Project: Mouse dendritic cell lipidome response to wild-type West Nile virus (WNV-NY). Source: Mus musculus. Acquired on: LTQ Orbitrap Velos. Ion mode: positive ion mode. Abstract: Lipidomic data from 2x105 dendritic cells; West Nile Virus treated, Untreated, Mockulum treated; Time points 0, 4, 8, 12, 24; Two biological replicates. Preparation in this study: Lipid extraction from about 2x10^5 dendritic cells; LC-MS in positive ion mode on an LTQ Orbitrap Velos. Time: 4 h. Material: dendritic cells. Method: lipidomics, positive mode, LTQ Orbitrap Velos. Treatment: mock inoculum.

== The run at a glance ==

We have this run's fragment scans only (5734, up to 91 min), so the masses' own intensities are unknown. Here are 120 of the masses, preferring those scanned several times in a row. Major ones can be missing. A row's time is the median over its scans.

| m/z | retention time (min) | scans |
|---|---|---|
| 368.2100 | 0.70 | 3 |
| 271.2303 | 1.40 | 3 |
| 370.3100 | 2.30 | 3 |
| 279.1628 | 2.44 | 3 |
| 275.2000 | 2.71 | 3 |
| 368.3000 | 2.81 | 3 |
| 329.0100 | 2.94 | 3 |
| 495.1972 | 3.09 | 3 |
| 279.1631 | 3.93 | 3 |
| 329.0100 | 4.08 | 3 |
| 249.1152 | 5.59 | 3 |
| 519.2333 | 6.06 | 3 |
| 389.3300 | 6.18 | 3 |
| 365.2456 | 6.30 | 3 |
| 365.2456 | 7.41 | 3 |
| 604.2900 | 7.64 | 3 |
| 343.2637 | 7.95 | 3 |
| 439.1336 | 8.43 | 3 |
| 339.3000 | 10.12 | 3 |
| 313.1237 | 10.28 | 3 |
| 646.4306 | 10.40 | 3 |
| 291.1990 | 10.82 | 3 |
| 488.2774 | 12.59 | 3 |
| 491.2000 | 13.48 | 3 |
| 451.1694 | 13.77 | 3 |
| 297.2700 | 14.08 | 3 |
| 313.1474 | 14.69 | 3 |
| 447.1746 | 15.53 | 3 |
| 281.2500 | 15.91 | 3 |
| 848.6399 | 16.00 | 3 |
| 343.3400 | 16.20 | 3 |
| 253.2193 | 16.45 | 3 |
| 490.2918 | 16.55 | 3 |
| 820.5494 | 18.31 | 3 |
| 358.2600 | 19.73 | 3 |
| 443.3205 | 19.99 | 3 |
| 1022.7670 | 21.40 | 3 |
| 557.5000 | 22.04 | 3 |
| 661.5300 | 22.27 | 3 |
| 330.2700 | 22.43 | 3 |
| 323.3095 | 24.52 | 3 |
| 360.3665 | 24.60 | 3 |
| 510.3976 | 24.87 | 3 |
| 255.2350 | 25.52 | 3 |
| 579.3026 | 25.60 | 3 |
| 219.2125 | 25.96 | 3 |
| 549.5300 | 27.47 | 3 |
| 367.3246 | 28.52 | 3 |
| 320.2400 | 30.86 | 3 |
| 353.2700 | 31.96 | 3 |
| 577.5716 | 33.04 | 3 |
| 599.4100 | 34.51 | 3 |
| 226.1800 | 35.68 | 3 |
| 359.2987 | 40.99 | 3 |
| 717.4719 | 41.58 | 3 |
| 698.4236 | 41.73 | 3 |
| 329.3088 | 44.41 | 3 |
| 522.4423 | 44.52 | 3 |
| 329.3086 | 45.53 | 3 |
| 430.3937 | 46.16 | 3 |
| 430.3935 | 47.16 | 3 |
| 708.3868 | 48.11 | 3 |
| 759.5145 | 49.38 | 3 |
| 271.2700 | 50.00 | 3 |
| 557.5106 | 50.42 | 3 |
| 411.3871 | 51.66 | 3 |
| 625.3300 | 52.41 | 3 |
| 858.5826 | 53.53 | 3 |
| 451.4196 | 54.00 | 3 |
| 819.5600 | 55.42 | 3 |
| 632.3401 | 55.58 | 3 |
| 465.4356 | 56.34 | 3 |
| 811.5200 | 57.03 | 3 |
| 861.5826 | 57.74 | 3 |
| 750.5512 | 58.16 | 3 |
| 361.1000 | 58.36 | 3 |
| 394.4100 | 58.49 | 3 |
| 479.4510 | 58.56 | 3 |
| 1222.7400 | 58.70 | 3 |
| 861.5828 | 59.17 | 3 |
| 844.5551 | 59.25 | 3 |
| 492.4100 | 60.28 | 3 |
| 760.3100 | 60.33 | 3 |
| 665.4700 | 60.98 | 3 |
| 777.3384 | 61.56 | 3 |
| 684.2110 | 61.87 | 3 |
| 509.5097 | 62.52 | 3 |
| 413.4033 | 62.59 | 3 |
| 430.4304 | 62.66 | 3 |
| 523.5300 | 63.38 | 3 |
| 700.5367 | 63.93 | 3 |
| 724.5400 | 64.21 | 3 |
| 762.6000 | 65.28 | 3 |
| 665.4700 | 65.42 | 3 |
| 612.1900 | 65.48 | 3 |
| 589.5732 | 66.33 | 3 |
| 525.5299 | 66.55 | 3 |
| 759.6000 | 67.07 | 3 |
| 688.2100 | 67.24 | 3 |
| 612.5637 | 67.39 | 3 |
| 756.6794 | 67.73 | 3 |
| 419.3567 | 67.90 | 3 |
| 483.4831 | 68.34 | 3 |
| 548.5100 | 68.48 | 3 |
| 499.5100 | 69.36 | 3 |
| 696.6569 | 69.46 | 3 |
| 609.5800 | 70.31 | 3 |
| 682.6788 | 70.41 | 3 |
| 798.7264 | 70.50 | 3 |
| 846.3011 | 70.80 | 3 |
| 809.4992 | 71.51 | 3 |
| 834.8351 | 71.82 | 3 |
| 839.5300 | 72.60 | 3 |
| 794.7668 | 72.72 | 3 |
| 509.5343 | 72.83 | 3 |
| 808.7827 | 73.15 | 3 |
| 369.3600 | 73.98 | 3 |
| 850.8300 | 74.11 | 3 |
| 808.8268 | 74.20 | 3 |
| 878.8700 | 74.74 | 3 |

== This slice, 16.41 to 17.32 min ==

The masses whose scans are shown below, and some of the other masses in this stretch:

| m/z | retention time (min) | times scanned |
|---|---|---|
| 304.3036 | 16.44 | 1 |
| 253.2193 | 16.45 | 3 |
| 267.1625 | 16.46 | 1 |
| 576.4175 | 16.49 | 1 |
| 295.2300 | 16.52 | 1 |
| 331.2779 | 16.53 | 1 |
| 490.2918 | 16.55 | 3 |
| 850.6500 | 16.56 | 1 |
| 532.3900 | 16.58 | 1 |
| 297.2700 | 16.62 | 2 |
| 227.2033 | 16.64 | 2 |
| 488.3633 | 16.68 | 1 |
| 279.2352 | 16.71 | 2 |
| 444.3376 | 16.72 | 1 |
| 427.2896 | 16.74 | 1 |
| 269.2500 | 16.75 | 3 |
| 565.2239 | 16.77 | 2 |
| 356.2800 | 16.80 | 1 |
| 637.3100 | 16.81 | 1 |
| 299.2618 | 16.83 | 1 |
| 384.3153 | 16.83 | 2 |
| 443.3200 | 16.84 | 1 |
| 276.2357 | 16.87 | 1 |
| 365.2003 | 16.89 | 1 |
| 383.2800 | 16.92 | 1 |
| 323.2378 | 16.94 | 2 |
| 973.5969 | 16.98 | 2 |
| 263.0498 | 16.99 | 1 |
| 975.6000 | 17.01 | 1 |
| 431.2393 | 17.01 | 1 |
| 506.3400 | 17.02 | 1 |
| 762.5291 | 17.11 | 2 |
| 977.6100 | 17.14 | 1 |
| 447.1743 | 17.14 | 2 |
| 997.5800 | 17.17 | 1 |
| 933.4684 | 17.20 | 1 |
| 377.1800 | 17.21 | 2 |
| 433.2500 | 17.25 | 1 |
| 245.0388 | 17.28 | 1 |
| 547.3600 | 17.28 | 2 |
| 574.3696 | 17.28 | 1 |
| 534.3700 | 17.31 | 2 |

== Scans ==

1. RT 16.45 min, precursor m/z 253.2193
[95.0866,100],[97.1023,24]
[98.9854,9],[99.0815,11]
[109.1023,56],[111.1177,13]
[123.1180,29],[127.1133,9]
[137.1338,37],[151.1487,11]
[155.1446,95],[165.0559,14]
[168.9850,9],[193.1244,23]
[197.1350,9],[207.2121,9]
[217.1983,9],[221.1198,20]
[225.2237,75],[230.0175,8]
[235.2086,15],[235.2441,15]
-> Ion formula C16H29O2+; adduct and structure open.
Assigned peaks:
  95.0866 C7H11+ loss of C9H18O2
  97.1023 C7H13+ loss of C9H16O2
  99.0815 C6H11O+ loss of C10H18O
  109.1023 C8H13+ loss of C8H16O2
  111.1177 C8H15+ loss of C8H14O2
  123.1180 C9H15+ loss of C7H14O2
  127.1133 C8H15O+ loss of C8H14O
  137.1338 C10H17+ loss of C6H12O2
  151.1487 C11H19+ loss of C5H10O2
  155.1446 C10H19O+ loss of C6H10O
  207.2121 C15H27+ loss of CH2O2
  217.1983 C16H25+ loss of 2 H2O
  225.2237 C15H29O+ loss of CO
  235.2086 C16H27O+ loss of H2O

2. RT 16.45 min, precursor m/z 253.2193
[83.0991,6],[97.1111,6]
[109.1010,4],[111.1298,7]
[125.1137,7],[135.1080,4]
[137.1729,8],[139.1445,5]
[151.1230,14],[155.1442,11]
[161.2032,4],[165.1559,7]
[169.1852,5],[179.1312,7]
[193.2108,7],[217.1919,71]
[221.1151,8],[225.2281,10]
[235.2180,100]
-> Ion formula C16H29O2+; adduct and structure open. A better scan would help confirm this. Much of the strong signal is not assigned to this ion.

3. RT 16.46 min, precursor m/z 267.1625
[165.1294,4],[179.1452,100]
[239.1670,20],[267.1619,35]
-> Ion formula C15H23O4+; adduct and structure open.
Assigned peaks:
  165.1294 C11H17O+ loss of C4H6O3
  179.1452 C12H19O+ loss of C3H4O3
  239.1670 C14H23O3+ loss of CO
  267.1619 C15H23O4+ (precursor)

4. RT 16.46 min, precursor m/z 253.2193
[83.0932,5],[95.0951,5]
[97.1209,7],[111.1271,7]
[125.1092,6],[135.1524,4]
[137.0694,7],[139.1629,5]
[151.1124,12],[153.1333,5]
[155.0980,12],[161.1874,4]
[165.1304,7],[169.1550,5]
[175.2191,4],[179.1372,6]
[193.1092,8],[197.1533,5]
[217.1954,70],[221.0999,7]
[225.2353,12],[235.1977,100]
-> Ion formula C16H29O2+; adduct and structure open. A better scan would help confirm this. Much of the strong signal is not assigned to this ion.

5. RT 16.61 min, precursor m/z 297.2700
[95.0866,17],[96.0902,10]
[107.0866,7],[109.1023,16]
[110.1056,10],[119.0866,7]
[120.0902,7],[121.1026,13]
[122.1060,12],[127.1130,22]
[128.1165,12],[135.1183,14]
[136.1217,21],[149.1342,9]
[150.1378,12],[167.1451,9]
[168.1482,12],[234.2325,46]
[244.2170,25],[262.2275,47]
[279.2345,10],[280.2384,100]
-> Fragments with one fitting formula: 95.0866 C7H11+.

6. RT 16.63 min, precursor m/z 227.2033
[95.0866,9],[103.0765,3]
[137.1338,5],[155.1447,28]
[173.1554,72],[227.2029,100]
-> Ion formula C14H27O2+; adduct and structure open. Likely class: Fatty Acyls.
Assigned peaks:
  95.0866 C7H11+ loss of C7H16O2
  103.0765 C5H11O2+ loss of C9H16
  137.1338 C10H17+ loss of C4H10O2
  155.1447 C10H19O+ loss of C4H8O
  173.1554 C10H21O2+ loss of C4H6
  227.2029 C14H27O2+ (precursor)

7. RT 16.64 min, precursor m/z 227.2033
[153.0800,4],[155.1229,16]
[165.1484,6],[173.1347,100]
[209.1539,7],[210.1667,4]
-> Ion formula C14H27O2+; adduct and structure open. A better scan would help confirm this. Much of the strong signal is not assigned to this ion.

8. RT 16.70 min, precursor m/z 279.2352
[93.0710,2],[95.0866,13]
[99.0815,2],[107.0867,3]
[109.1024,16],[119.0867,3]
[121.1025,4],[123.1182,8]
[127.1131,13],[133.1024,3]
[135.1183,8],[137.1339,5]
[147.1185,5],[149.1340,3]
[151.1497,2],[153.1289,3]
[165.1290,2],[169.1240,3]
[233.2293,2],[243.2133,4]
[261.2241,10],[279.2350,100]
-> Ion formula C18H31O2+; adduct and structure open. Likely class: Fatty Acyls.
Assigned peaks:
  93.0710 C7H9+ loss of C11H22O2
  95.0866 C7H11+ loss of C11H20O2
  99.0815 C6H11O+ loss of C12H20O
  107.0867 C8H11+ loss of C10H20O2
  109.1024 C8H13+ loss of C10H18O2
  119.0867 C9H11+ loss of C9H20O2
  121.1025 C9H13+ loss of C9H18O2
  123.1182 C9H15+ loss of C9H16O2
  127.1131 C8H15O+ loss of C10H16O
  133.1024 C10H13+ loss of C8H18O2
  135.1183 C10H15+ loss of C8H16O2
  137.1339 C10H17+ loss of C8H14O2
  147.1185 C11H15+ loss of C7H16O2
  149.1340 C11H17+ loss of C7H14O2
  151.1497 C11H19+ loss of C7H12O2
  153.1289 C10H17O+ loss of C8H14O
  165.1290 C11H17O+ loss of C7H14O
  169.1240 C10H17O2+ loss of C8H14
  233.2293 C17H29+ loss of CH2O2
  243.2133 C18H27+ loss of 2 H2O
  261.2241 C18H29O+ loss of H2O
  279.2350 C18H31O2+ (precursor)

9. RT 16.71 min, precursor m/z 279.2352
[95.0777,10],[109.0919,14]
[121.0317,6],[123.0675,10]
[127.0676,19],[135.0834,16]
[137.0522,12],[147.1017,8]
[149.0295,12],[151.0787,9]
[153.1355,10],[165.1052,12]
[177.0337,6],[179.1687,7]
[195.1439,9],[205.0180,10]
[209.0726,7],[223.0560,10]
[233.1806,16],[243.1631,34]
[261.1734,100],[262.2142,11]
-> Ion formula C18H31O2+; adduct and structure open. A better scan would help confirm this. Much of the strong signal is not assigned to this ion.

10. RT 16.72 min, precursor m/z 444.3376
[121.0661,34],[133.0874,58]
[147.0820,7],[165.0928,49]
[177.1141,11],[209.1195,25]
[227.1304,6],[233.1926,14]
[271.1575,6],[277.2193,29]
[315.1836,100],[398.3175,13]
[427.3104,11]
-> Likely formula C24H42O6 ([M+NH4]+, ion C24H46NO6+). Likely class: Benzene and substituted derivatives.
Candidates for C24H42O6 [M+NH4]+, with the chance of each:
  0.53 CC(C)(C)CC(C)(C)c1ccc(OCCOCCOCCOCCOCCO)cc1
  0.04 CCCCCC(C)(C)c1ccc(OCCOCCOCCOCCOCCO)cc1
  0.43 something else
Assigned peaks:
  121.0661 C8H9O+
  147.0820 C10H11O+
  165.0928 C10H13O2+
  209.1195 C12H17O3+
  227.1304 C12H19O4+
  233.1926 C16H25O+
  271.1575 C14H23O5+ loss of C10H23NO
  315.1836 C16H27O6+ loss of C8H19N
  427.3104 C24H43O6+ loss of NH3

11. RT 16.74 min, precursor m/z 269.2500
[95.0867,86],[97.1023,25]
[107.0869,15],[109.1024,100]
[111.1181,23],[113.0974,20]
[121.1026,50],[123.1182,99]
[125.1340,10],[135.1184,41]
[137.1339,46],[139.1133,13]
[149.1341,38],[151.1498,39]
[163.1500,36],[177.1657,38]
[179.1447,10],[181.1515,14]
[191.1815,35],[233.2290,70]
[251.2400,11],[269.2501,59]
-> Likely formula C17H32O2 ([M+H]+, ion C17H33O2+).
Assigned peaks:
  95.0867 C7H11+ loss of C10H22O2
  97.1023 C7H13+ loss of C10H20O2
  107.0869 C8H11+
  109.1024 C8H13+ loss of C9H20O2
  111.1181 C8H15+ loss of C9H18O2
  113.0974 C7H13O+ loss of C10H20O
  121.1026 C9H13+
  123.1182 C9H15+ loss of C8H18O2
  125.1340 C9H17+ loss of C8H16O2
  135.1184 C10H15+
  137.1339 C10H17+ loss of C7H16O2
  139.1133 C9H15O+ loss of C8H18O
  151.1498 C11H19+ loss of C6H14O2
  191.1815 C14H23+
  233.2290 C17H29+ loss of 2 H2O
  251.2400 C17H31O+ loss of H2O
  269.2501 C17H33O2+ (precursor)

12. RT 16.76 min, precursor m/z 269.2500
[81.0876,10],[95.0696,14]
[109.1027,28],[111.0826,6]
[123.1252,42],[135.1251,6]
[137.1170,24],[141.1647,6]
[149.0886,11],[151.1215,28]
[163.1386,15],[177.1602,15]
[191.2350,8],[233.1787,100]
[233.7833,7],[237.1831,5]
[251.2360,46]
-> Tentative composition C17H33O2+. Much of the strong signal is not assigned to this ion.

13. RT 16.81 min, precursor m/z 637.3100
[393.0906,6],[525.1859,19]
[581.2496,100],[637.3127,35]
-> Mass differences fit C4H8 to 581.2496. Candidate ion formulas, none certain: C29H49O15+, score 0.47.

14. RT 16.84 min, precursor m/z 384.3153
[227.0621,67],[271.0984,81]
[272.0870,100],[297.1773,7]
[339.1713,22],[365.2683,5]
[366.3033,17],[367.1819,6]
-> Tentative composition C22H42NO4+. A better scan would help confirm this. Much of the strong signal is not assigned to this ion.

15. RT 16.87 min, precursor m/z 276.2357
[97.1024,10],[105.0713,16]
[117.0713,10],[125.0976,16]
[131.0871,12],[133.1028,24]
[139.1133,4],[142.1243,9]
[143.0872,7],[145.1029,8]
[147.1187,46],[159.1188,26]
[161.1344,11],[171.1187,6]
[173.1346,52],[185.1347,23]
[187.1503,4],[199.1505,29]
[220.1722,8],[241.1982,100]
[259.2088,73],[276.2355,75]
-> Ion formula C18H30NO+; adduct and structure open.
Assigned peaks:
  97.1024 C7H13+ loss of C11H17NO
  105.0713 C8H9+ loss of C10H21NO
  117.0713 C9H9+ loss of C9H21NO
  125.0976 C8H13O+ loss of C10H17N
  131.0871 C10H11+ loss of C8H19NO
  133.1028 C10H13+ loss of C8H17NO
  139.1133 C9H15O+ loss of C9H15N
  142.1243 C8H16NO+ loss of C10H14
  143.0872 C11H11+
  145.1029 C11H13+ loss of C7H17NO
  147.1187 C11H15+ loss of C7H15NO
  159.1188 C12H15+ loss of C6H15NO
  161.1344 C12H17+ loss of C6H13NO
  173.1346 C13H17+ loss of C5H13NO
  187.1503 C14H19+ loss of C4H11NO
  199.1505 C15H19+
  220.1722 C14H22NO+ loss of C4H8
  241.1982 C18H25+ loss of H2O + NH3
  259.2088 C18H27O+ loss of NH3
  276.2355 C18H30NO+ (precursor)

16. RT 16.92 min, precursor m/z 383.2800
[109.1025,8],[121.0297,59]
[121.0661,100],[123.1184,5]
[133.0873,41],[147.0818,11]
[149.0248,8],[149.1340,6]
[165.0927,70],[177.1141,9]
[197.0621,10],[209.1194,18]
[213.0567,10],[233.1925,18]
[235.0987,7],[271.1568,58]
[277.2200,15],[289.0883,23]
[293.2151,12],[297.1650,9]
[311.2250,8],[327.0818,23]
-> Likely formula C22H38O5 ([M+H]+, ion C22H39O5+). Likely class: Benzene and substituted derivatives.
Candidates for C22H38O5 [M+H]+, with the chance of each:
  0.52 Triton X-45(n=4), CC(C)(C)CC(C)(C)c1ccc(OCCOCCOCCOCCO)cc1
  0.48 something else
Assigned peaks:
  109.1025 C8H13+
  121.0297 C7H5O2+
  121.0661 C8H9O+
  123.1184 C9H15+
  147.0818 C10H11O+
  149.0248 C8H5O3+
  149.1340 C11H17+
  165.0927 C10H13O2+
  209.1194 C12H17O3+ loss of C10H22O2
  233.1925 C16H25O+ loss of C6H14O4
  271.1568 C14H23O5+ loss of C8H16
  277.2200 C18H29O2+ loss of C4H10O3
  293.2151 C18H29O3+ loss of C4H10O2
  311.2250 C18H31O4+ loss of C4H8O

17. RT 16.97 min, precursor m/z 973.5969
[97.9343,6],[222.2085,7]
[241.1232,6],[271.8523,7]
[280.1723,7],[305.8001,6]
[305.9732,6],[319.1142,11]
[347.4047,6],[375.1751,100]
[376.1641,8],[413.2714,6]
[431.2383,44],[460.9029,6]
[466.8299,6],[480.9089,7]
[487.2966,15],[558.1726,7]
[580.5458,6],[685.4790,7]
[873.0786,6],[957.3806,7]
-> Likely formula C29H43O4P ([2M+H]+, ion C58H87O8P2+). Another ion of the same compound would help confirm this.
Assigned peaks:
  241.1232 C9H22O5P+

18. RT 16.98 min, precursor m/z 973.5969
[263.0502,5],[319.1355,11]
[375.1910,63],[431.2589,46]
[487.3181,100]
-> Likely formula C29H43O4P ([2M+H]+, ion C58H87O8P2+). Another ion of the same compound would help confirm this.

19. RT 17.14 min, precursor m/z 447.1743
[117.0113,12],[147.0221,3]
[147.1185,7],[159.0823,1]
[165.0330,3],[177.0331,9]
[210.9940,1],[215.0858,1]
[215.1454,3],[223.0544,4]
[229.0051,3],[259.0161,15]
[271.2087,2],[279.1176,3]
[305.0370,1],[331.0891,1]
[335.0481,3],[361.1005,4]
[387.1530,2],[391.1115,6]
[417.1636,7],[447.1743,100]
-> Mass differences fit CH2O to 417.1636, C4H8 to 391.1115, C2H4O2 to 387.1530. Fragments with one fitting formula: 147.1185 C11H15+.

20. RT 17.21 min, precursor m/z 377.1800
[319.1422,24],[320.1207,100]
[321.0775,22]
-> Tentative composition C22H22FN4O+.
Assigned peaks:
  319.1422 C21H18FNO+•
  320.1207 C19H15FN3O+ loss of C3H7N

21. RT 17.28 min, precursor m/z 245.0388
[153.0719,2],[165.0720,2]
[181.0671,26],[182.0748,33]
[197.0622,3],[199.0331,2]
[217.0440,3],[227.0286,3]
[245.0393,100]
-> Tentative composition C14H10ClO2+.
Assigned peaks:
  153.0719 C12H9+ loss of C2HClO2
  165.0720 C13H9+ loss of CHClO2
  181.0671 C13H9O+ loss of CHClO
  182.0748 C13H10O+•
  197.0622 C13H9O2+ loss of CHCl
  199.0331 C13H8Cl+ loss of CH2O2
  217.0440 C13H10ClO+ loss of CO
  227.0286 C14H8ClO+ loss of H2O
  245.0393 C14H10ClO2+ (precursor)

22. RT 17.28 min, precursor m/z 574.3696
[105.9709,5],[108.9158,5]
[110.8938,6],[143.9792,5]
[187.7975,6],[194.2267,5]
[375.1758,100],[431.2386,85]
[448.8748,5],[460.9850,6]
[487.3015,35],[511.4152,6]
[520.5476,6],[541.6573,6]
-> Candidate ion formulas, none certain: C33H53NO5P+, score 0.14.

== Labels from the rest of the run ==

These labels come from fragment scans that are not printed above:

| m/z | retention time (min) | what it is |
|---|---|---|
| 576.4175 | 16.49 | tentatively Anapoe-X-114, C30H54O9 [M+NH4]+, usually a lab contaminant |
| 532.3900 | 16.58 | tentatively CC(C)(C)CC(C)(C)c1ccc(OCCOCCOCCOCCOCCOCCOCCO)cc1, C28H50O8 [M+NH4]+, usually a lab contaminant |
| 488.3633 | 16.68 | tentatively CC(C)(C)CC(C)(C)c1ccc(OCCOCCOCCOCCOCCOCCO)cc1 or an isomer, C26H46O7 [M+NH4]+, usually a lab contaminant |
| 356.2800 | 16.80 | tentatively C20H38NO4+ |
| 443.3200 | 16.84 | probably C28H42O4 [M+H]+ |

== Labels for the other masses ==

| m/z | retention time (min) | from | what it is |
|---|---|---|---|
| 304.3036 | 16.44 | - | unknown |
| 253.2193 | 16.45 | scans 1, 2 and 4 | C16H29O2+ |
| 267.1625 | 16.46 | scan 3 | C15H23O4+ |
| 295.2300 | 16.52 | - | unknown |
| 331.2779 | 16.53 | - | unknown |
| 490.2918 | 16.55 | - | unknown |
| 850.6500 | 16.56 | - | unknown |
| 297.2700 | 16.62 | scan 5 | unknown |
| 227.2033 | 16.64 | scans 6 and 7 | C14H27O2+ |
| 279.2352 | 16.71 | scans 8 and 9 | C18H31O2+ |
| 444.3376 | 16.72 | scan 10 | probably C24H42O6 [M+NH4]+ |
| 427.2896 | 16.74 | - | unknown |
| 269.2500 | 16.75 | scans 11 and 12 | probably C17H32O2 [M+H]+ |
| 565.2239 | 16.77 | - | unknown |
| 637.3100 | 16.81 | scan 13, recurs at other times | unknown (perhaps background, or a peak's tail) |
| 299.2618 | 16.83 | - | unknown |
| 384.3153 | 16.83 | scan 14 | tentatively C22H42NO4+ (the spectrum may be mixed) |
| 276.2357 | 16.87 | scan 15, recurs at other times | C18H30NO+ (perhaps background, or a peak's tail) |
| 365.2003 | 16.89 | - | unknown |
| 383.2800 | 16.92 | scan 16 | probably C22H38O5 [M+H]+ |
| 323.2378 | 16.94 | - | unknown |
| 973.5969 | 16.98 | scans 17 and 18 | probably C29H43O4P [2M+H]+ |
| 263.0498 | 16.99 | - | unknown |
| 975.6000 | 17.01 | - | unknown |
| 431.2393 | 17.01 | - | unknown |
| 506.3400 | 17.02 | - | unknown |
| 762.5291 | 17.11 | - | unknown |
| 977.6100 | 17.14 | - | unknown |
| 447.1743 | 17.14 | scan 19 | unknown |
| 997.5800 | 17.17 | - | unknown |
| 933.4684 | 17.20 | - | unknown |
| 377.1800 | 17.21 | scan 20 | tentatively C22H22FN4O+ |
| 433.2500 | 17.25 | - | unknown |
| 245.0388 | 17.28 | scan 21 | tentatively C14H10ClO2+ |
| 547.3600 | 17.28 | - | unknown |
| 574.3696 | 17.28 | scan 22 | unknown |
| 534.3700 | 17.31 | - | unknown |